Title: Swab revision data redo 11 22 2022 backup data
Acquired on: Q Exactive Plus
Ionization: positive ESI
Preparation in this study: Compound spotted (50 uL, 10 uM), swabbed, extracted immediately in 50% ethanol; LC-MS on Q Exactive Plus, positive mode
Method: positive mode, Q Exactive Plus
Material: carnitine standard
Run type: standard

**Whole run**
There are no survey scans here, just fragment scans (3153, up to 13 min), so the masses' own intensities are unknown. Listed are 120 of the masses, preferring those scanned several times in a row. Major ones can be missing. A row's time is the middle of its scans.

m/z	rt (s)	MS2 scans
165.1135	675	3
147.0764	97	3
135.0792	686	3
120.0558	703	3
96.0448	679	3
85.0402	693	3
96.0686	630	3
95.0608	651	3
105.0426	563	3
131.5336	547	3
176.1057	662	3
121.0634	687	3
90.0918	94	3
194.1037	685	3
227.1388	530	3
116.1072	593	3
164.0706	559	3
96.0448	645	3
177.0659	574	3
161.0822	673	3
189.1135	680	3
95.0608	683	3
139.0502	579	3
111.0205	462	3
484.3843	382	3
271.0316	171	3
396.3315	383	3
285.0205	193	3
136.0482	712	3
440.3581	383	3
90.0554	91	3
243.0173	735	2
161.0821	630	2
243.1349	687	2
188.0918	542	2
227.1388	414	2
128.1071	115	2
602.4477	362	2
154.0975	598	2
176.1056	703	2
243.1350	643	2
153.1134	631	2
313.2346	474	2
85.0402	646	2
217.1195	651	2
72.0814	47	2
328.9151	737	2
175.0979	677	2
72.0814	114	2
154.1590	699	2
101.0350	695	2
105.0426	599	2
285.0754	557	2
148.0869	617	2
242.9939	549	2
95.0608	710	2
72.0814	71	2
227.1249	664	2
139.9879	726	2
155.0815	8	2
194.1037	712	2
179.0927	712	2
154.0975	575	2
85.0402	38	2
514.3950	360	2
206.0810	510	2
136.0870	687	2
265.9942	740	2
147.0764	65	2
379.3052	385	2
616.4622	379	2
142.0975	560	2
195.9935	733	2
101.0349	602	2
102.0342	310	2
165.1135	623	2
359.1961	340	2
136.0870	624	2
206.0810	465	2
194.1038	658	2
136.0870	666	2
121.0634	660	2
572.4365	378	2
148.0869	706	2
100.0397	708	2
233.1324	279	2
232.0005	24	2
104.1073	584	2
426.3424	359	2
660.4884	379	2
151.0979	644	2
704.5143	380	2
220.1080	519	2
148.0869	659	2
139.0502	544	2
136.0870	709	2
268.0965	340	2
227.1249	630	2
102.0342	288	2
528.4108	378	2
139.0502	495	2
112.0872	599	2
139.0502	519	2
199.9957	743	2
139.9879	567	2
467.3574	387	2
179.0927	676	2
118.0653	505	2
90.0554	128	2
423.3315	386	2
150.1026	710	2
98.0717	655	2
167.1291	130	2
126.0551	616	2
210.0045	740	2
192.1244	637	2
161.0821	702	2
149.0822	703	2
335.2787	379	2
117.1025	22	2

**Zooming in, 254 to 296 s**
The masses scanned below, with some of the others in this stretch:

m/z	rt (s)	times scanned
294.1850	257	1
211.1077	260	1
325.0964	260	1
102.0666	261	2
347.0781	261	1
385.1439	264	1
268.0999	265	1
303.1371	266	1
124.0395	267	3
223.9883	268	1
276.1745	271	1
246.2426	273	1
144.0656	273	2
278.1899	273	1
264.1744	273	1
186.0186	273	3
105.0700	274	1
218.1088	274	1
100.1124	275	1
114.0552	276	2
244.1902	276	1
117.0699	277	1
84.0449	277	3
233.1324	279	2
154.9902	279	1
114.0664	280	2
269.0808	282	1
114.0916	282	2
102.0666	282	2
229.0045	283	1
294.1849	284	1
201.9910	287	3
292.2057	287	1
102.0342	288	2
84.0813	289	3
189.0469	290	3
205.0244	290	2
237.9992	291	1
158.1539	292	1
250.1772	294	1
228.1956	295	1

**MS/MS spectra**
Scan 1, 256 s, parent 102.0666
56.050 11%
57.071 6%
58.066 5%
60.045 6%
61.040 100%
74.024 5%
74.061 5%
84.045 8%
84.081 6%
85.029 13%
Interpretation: Ion formula probably C3H8N3O+. (p = 0.84).
Peaks:
60.045 = C2H6NO+ (loss of CH2N2)

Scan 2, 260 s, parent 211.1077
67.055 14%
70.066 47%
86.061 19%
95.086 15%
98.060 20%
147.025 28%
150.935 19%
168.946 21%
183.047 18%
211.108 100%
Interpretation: Ion formula probably C10H15N2O3+. (p = 0.84).
Peaks:
67.055 = C5H7+
70.066 = C4H8N+
86.061 = C4H8NO+
95.086 = C7H11+
98.060 = C5H8NO+
211.108 = C10H15N2O3+ precursor
Ranked candidates for C10H14N2O3 [M+H]+:
Cyclic-Pro-hyp, O=C1C2CC(O)CN2C(=O)C2CCCN12 (0.15)
Pelopurin A, O=C1C2CCCN2C(=O)C2(O)CCCN12 (0.03)
not listed (0.82)

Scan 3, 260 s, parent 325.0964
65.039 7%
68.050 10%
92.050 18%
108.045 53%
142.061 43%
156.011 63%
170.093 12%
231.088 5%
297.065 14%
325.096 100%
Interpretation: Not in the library, but it fragments like sulfacytine (CCn1ccc(NS(=O)(=O)c2ccc(N)cc2)nc1=O) offset by +30.0106 = +CH2O. (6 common, 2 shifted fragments) Ion C13H17N4O4S+, neutral C13H16N4O4S. The link is tentative.
Peaks:
65.039 = C5H5+
68.050 = C4H6N+
92.050 = C6H6N+
108.045 = C6H6NO+
142.061 = C5H8N3O2+
156.011 = C6H6NO2S+
170.093 = C7H12N3O2+
325.096 = C13H17N4O4S+ precursor

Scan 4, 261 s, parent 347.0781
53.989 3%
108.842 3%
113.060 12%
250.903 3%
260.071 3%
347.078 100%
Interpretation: Ion C13H16N4NaO4S+, likely [M+Na]+ of C13H16N4O4S; structure open. (p = 0.93). Likely class: Benzene and substituted derivatives. This ion alone may not settle the call.
Peaks:
113.060 = C6H9O2+
347.078 = C13H16N4NaO4S+ precursor

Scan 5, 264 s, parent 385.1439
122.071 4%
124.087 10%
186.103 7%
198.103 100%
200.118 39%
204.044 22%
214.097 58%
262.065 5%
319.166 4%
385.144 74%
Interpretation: Ion C18H21N6O2S+, likely [M+H]+ of C18H20N6O2S; structure open. (p = 0.97). Likely class: Benzene and substituted derivatives.
Peaks:
124.087 = C6H10N3+
186.103 = C11H12N3+
200.118 = C12H14N3+
214.097 = C12H12N3O+
262.065 = C12H12N3O2S+
319.166 = C18H19N6+ (loss of H2O2S)
385.144 = C18H21N6O2S+ precursor
Ranked candidates for C18H20N6O2S [M+H]+:
Cc1cc(C)nc(Nc2ccc(S(=O)(=O)Nc3nc(C)cc(C)n3)cc2)n1 (in silico) (0.23)
not listed (0.77)

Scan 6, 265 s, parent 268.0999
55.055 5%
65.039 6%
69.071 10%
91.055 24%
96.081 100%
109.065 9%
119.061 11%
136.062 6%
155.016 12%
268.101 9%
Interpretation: Ion C13H18NO3S+, likely [M+H]+ of C13H17NO3S; structure open. (p = 0.98).
Peaks:
55.055 = C4H7+
65.039 = C5H5+
69.071 = C5H9+
91.055 = C7H7+
96.081 = C6H10N+
109.065 = C7H9O+
155.016 = C7H7O2S+
268.101 = C13H18NO3S+ precursor
Ranked candidates:
5-cyanopentyl 4-methylbenzenesulfonate, Cc1ccc(S(=O)(=O)OCCCCCC#N)cc1 as [M+H]+ (0.30)
(cyclohexylideneamino) 4-methylbenzenesulfonate, Cc1ccc(S(=O)(=O)ON=C2CCCCC2)cc1 as [M+H]+ (0.07)
6-[(4-methylphenyl)sulfonylamino]hexanoic acid, Cc1ccc(S(=O)(=O)NCCCCCC(=O)O)cc1 as [M+H-H2O]+ (0.03)
not listed (0.60)

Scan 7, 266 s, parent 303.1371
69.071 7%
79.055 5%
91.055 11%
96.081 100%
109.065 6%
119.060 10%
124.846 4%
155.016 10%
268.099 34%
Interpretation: Ion formula probably C13H23N2O4S+. (p = 0.73).
Peaks:
69.071 = C5H9+
79.055 = C6H7+
91.055 = C7H7+
96.081 = C6H10N+
109.065 = C7H9O+
119.060 = C7H7N2+
155.016 = C7H7O2S+

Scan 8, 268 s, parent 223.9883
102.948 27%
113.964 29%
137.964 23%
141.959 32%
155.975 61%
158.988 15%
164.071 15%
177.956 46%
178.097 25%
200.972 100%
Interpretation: Reads as inorganic or metal-containing ion. (p = 0.80)

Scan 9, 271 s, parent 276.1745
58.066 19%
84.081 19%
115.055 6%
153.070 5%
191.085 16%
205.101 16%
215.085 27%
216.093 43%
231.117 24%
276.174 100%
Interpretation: [M+H]+ of cyclobenzaprine (C20H21N); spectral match. CN(C)CCC=C1c2ccccc2C=Cc2ccccc21.
Peaks:
58.066 = C3H8N+ dimethyliminium
84.081 = C5H10N+
115.055 = C9H7+
153.070 = C12H9+
191.085 = C15H11+ (loss of C5H11N)
205.101 = C16H13+ (*C=C1c2ccccc2C=Cc2ccccc21)
216.093 = C17H12+•
231.117 = C18H15+ (loss of C2H7N)
276.174 = C20H22N+ precursor

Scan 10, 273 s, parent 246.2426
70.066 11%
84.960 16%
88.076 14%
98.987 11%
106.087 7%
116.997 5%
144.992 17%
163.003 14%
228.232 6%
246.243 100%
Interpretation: Composition C14H32NO2+; not identified further.

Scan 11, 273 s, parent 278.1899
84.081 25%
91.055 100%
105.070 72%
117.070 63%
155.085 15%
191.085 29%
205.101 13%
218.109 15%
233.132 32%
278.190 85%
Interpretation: C20H23N, seen as [M+H]+. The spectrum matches Amitriptyline, CN(C)CCC=C1c2ccccc2CCc2ccccc21 (MSI level 2). (Benzenoids / Dibenzocycloheptenes).
Peaks:
84.081 = C5H10N+
91.055 = C7H7+ benzyl/tropylium
105.070 = C8H9+
117.070 = C9H9+
155.085 = C12H11+
191.085 = C15H11+ (loss of C5H13N)
205.101 = C16H13+ (*C=C1c2ccccc2CCc2ccccc21)
218.109 = C17H14+•
233.132 = C18H17+ (loss of C2H7N)
278.190 = C20H24N+ precursor

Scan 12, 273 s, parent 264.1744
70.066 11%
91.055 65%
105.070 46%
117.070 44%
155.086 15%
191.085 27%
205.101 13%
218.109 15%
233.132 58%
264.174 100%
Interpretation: [M+H]+ of Nortriptyline (C19H21N); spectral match. CNCCC=C1c2ccccc2CCc2ccccc21. Class: Benzenoids > Dibenzocycloheptenes.
Peaks:
70.066 = C4H8N+
91.055 = C7H7+ benzyl/tropylium
105.070 = C8H9+
117.070 = C9H9+
155.086 = C12H11+
191.085 = C15H11+ (loss of C4H11N)
205.101 = C16H13+ (*C=C1c2ccccc2CCc2ccccc21)
218.109 = C17H14+•
233.132 = C18H17+ (loss of CH5N)
264.174 = C19H22N+ precursor

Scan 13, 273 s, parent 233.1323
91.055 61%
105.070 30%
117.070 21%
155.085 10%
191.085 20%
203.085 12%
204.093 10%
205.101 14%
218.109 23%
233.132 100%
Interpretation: Composition C18H17+; not identified further. (p = 1.00).
Peaks:
91.055 = C7H7+
105.070 = C8H9+
117.070 = C9H9+
155.085 = C12H11+ (loss of C6H6)
191.085 = C15H11+ (loss of C3H6)
203.085 = C16H11+ (loss of C2H6)
204.093 = C16H12+•
205.101 = C16H13+ (loss of C2H4)
218.109 = C17H14+•
233.132 = C18H17+ precursor

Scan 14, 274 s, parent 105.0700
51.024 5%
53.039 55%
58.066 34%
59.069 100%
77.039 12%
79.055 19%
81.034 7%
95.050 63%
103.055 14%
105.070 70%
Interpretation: Composition C8H9+; not identified further. Possibly formed in the source.

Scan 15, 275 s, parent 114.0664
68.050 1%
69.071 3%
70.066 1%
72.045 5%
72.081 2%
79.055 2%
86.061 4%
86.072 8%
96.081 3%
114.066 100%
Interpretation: Composition C4H8N3O+; not identified further.

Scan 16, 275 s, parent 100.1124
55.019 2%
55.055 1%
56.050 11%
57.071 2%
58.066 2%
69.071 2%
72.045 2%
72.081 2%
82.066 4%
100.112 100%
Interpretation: Ion formula probably C6H14N+. (p = 0.74).
Peaks:
55.055 = C4H7+ (loss of C2H7N)
56.050 = C3H6N+ (loss of C3H8)
57.071 = C4H9+ (loss of C2H5N)
58.066 = C3H8N+ (loss of C3H6)
69.071 = C5H9+ (loss of CH5N)
72.081 = C4H10N+ (loss of C2H4)
100.112 = C6H14N+ precursor

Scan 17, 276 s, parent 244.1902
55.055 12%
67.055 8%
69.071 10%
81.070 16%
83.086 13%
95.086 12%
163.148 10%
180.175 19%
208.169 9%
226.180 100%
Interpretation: Ion C13H26NO3+, likely [M+H]+ of C13H25NO3; structure open. (p = 0.97). Likely class: Fatty Acyls.
Peaks:
55.055 = C4H7+
67.055 = C5H7+
69.071 = C5H9+
81.070 = C6H9+
83.086 = C6H11+
95.086 = C7H11+
163.148 = C12H19+
180.175 = C12H22N+ (loss of CH2O2 + H2O)
208.169 = C13H22NO+ (loss of 2 H2O)
226.180 = C13H24NO2+ (loss of H2O)
Ranked candidates for C13H25NO3 [M+H]+:
13-amino-13-oxotridecanoic acid, NC(=O)CCCCCCCCCCCC(=O)O (in silico) (0.21)
not listed (0.79)

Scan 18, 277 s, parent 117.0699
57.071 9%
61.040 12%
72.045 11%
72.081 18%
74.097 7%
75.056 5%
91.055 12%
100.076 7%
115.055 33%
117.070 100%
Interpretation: Composition C9H9+; not identified further.

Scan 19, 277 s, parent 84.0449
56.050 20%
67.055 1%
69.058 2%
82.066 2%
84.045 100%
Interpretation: Ion C4H6NO+, likely [M+H]+ of C4H5NO; structure open. (p = 0.80).
Peaks:
56.050 = C3H6N+ (loss of CO)
84.045 = C4H6NO+ precursor

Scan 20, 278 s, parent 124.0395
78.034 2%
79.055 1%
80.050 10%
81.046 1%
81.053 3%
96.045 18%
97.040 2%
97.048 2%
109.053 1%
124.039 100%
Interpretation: [M+H]+ of C6H5NO2, probably nicotinic acid, O=C(O)c1cccnc1. (p = 0.87).
Peaks:
78.034 = C5H4N+ (loss of CH2O2)
80.050 = C5H6N+ (loss of CO2)
96.045 = C5H6NO+ (loss of CO)
124.039 = C6H6NO2+ precursor
Ranked candidates for C6H5NO2 [M+H]+:
nicotinic acid, O=C(O)c1cccnc1 (0.87)
not listed (0.13)

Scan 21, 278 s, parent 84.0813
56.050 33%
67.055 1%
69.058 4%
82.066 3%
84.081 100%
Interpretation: Ion C5H10N+, likely [M+H]+ of C5H9N; structure open. (p = 0.73).
Peaks:
56.050 = C3H6N+ (loss of C2H4)
67.055 = C5H7+ (loss of NH3)
84.081 = C5H10N+ precursor
Ranked candidates for C5H9N [M+H]+:
Pentanenitrile, CCCCC#N (0.13)
N-ethylcyclopropen-1-amine, CCNC1=CC1 (0.04)
not listed (0.83)

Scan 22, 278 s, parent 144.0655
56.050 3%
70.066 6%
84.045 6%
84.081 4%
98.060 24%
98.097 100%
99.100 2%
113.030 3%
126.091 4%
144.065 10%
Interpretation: Ion C6H10NO3+, likely [M+H]+ of C6H9NO3; structure open.

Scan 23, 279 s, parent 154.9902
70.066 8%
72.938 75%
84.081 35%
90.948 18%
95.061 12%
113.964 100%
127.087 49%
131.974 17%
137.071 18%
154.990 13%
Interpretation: Reads as iron adduct ion (FeC4H7N2O+). (p = 0.90)

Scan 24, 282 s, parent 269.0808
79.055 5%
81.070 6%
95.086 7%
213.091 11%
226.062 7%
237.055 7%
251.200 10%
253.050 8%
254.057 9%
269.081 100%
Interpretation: [M+H]+ of C16H12O4; best candidate, uncertain: Formononetin, COc1ccc(-c2coc3cc(O)ccc3c2=O)cc1. (p = 0.50). Likely class: Isoflavonoids.
Peaks:
79.055 = C6H7+
213.091 = C14H13O2+ (loss of C2O2)
226.062 = C14H10O3+•
237.055 = C15H9O3+ (loss of CH4O)
253.050 = C15H9O4+ (loss of CH4)
254.057 = C15H10O4+•
269.081 = C16H13O4+ precursor
Ranked candidates for C16H12O4 [M+H]+:
Formononetin, COc1ccc(-c2coc3cc(O)ccc3c2=O)cc1 (0.50)
isoformononetin, COc1ccc2c(=O)c(-c3ccc(O)cc3)coc2c1 (0.05)
not listed (0.45)

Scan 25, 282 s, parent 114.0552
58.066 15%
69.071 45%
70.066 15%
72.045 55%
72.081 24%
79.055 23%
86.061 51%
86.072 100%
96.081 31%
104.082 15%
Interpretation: Ion C5H8NO2+, likely [M+H]+ of C5H7NO2; structure open.

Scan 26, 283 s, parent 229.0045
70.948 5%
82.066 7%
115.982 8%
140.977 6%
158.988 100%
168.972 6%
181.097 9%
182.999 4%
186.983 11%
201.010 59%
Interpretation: Neutral losses: CO to 201.010.

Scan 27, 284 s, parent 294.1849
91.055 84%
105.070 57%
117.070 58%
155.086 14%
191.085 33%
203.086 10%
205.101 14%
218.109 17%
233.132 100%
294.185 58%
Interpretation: Composition C20H24NO+; not identified further. (p = 1.00).
Peaks:
91.055 = C7H7+
105.070 = C8H9+
117.070 = C9H9+
155.086 = C12H11+
191.085 = C15H11+
205.101 = C16H13+ (loss of C4H11NO)
218.109 = C17H14+•
233.132 = C18H17+ (loss of C2H7NO)
294.185 = C20H24NO+ precursor

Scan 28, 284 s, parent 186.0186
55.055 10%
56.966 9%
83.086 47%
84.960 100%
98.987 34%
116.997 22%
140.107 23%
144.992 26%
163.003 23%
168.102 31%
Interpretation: Not annotated.

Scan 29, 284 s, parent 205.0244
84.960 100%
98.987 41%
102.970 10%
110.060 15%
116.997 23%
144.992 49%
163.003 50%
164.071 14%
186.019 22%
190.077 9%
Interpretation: Reads as calcium adduct ion (CaC3H9N4O4+). (p = 0.78)

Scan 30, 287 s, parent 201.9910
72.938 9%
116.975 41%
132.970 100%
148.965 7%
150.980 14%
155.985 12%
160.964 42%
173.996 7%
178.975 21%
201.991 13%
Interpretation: Reads as inorganic or metal-containing ion. (p = 0.80)

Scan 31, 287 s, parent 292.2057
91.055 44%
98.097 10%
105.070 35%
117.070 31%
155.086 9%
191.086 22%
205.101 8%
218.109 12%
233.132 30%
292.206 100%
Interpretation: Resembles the [M+H]+ spectrum of Nortriptyline (CNCCC=C1c2ccccc2CCc2ccccc21, m/z 264.1747); the precursor differs by +C2H4. 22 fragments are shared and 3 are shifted. Likely C21H25N, observed as [M+H]+.
Peaks:
91.055 = C7H7+
98.097 = C6H12N+
105.070 = C8H9+
117.070 = C9H9+
155.086 = C12H11+
191.086 = C15H11+
205.101 = C16H13+ (loss of C5H13N)
218.109 = C17H14+•
233.132 = C18H17+ (loss of C3H9N)
292.206 = C21H26N+ precursor

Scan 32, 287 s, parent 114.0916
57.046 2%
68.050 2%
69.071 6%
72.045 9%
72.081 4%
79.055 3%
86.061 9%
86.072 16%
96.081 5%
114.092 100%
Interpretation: Composition C6H12NO+; not identified further. (p = 0.98).
Peaks:
68.050 = C4H6N+ (loss of C2H6O)
69.071 = C5H9+ (loss of CH3NO)
72.045 = C3H6NO+ (loss of C3H6)
72.081 = C4H10N+ (loss of C2H2O)
79.055 = C6H7+ (loss of H2O + NH3)
86.061 = C4H8NO+ (loss of C2H4)
96.081 = C6H10N+ (loss of H2O)
114.092 = C6H12NO+ precursor
Ranked candidates for C6H11NO [M+H]+:
2,3,4,5-tetrahydro-1H-azepin-7-ol, OC1=CCCCCN1 (0.05)
2-iminohexanal, CCCCC(=N)C=O (0.05)
not listed (0.90)

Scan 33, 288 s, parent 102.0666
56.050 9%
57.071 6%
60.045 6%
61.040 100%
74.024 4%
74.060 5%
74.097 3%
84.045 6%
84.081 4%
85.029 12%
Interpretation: Ion formula probably C3H8N3O+. (p = 0.84).
Peaks:
60.045 = C2H6NO+ (loss of CH2N2)

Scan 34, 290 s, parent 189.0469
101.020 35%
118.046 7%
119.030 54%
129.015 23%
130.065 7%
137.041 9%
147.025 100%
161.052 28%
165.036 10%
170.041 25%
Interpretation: Neutral losses: CO to 161.052. By mass alone: 130.065 C9H8N+.

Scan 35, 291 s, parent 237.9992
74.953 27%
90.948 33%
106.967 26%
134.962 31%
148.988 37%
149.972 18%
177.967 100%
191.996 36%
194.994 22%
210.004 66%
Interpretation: Reads as inorganic or metal-containing ion. (p = 0.80)

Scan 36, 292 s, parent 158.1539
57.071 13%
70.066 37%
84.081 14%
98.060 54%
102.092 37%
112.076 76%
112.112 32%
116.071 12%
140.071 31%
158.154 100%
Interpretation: Ion C9H20NO+, likely [M+H]+ of C9H19NO; structure open.

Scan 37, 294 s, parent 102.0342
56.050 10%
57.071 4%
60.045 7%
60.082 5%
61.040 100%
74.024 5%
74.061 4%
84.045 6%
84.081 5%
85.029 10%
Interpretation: Unassigned.

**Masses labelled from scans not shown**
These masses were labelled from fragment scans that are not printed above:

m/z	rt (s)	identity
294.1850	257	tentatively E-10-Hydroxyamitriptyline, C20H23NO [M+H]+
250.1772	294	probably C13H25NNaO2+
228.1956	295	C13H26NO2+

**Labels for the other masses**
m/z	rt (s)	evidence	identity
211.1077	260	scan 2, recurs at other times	tentatively C10H15N2O3+ (perhaps background, or a peak's tail)
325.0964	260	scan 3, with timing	probably [M+H]+ of the molecule that gives 347.0781 (C13H16N4O4S)
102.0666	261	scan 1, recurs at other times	tentatively C3H8N3O+ (perhaps background, or a peak's tail)
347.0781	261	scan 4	probably C13H16N4O4S [M+Na]+
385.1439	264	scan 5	probably C18H20N6O2S [M+H]+
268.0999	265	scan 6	probably C13H17NO3S [M+H]+
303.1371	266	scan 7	tentatively C13H23N2O4S+
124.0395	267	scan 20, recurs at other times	likely nicotinic acid, C6H5NO2 [M+H]+ (perhaps background, or a peak's tail)
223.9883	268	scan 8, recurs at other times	probably an inorganic or metal-containing ion (perhaps background, or a peak's tail)
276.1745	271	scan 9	putatively cyclobenzaprine, C20H21N [M+H]+
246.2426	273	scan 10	probably C14H32NO2+
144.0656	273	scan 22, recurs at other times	probably C6H9NO3 [M+H]+ (perhaps background, or a peak's tail)
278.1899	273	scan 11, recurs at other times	putatively Amitriptyline, C20H23N [M+H]+ (perhaps background, or a peak's tail)
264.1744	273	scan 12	putatively Nortriptyline, C19H21N [M+H]+
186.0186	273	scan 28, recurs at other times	unknown (perhaps background, or a peak's tail)
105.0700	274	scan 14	probably C8H9+
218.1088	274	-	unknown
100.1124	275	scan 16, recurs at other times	tentatively C6H14N+ (perhaps background, or a peak's tail)
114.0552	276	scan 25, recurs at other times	probably C5H7NO2 [M+H]+ (perhaps background, or a peak's tail)
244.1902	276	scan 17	probably C13H25NO3 [M+H]+
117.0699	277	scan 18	probably C9H9+
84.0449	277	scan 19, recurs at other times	probably C4H5NO [M+H]+ (perhaps background, or a peak's tail)
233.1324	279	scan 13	C18H17+
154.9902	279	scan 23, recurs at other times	probably an iron adduct ion (perhaps background, or a peak's tail)
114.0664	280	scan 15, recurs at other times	probably C4H8N3O+ (perhaps background, or a peak's tail)
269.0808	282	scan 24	tentatively Formononetin, C16H12O4 [M+H]+
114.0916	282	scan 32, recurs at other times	C6H12NO+ (perhaps background, or a peak's tail)
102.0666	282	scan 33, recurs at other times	tentatively C3H8N3O+ (perhaps background, or a peak's tail)
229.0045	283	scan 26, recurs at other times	unknown (perhaps background, or a peak's tail)
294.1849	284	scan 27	C20H24NO+
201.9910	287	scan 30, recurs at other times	probably an inorganic or metal-containing ion (perhaps background, or a peak's tail)
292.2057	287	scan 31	probably C21H25N [M+H]+
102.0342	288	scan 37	unknown
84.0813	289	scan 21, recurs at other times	probably C5H9N [M+H]+ (perhaps background, or a peak's tail)
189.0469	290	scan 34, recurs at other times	unknown (perhaps background, or a peak's tail)
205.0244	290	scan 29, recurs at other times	probably a calcium adduct ion (perhaps background, or a peak's tail)
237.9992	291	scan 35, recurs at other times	probably an inorganic or metal-containing ion (perhaps background, or a peak's tail)
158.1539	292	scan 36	probably C9H19NO [M+H]+

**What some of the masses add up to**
- At 261 s, 2 masses probably come from one molecule, C13H16N4O4S: 347.0781 [M+Na]+ and 325.0964 [M+H]+.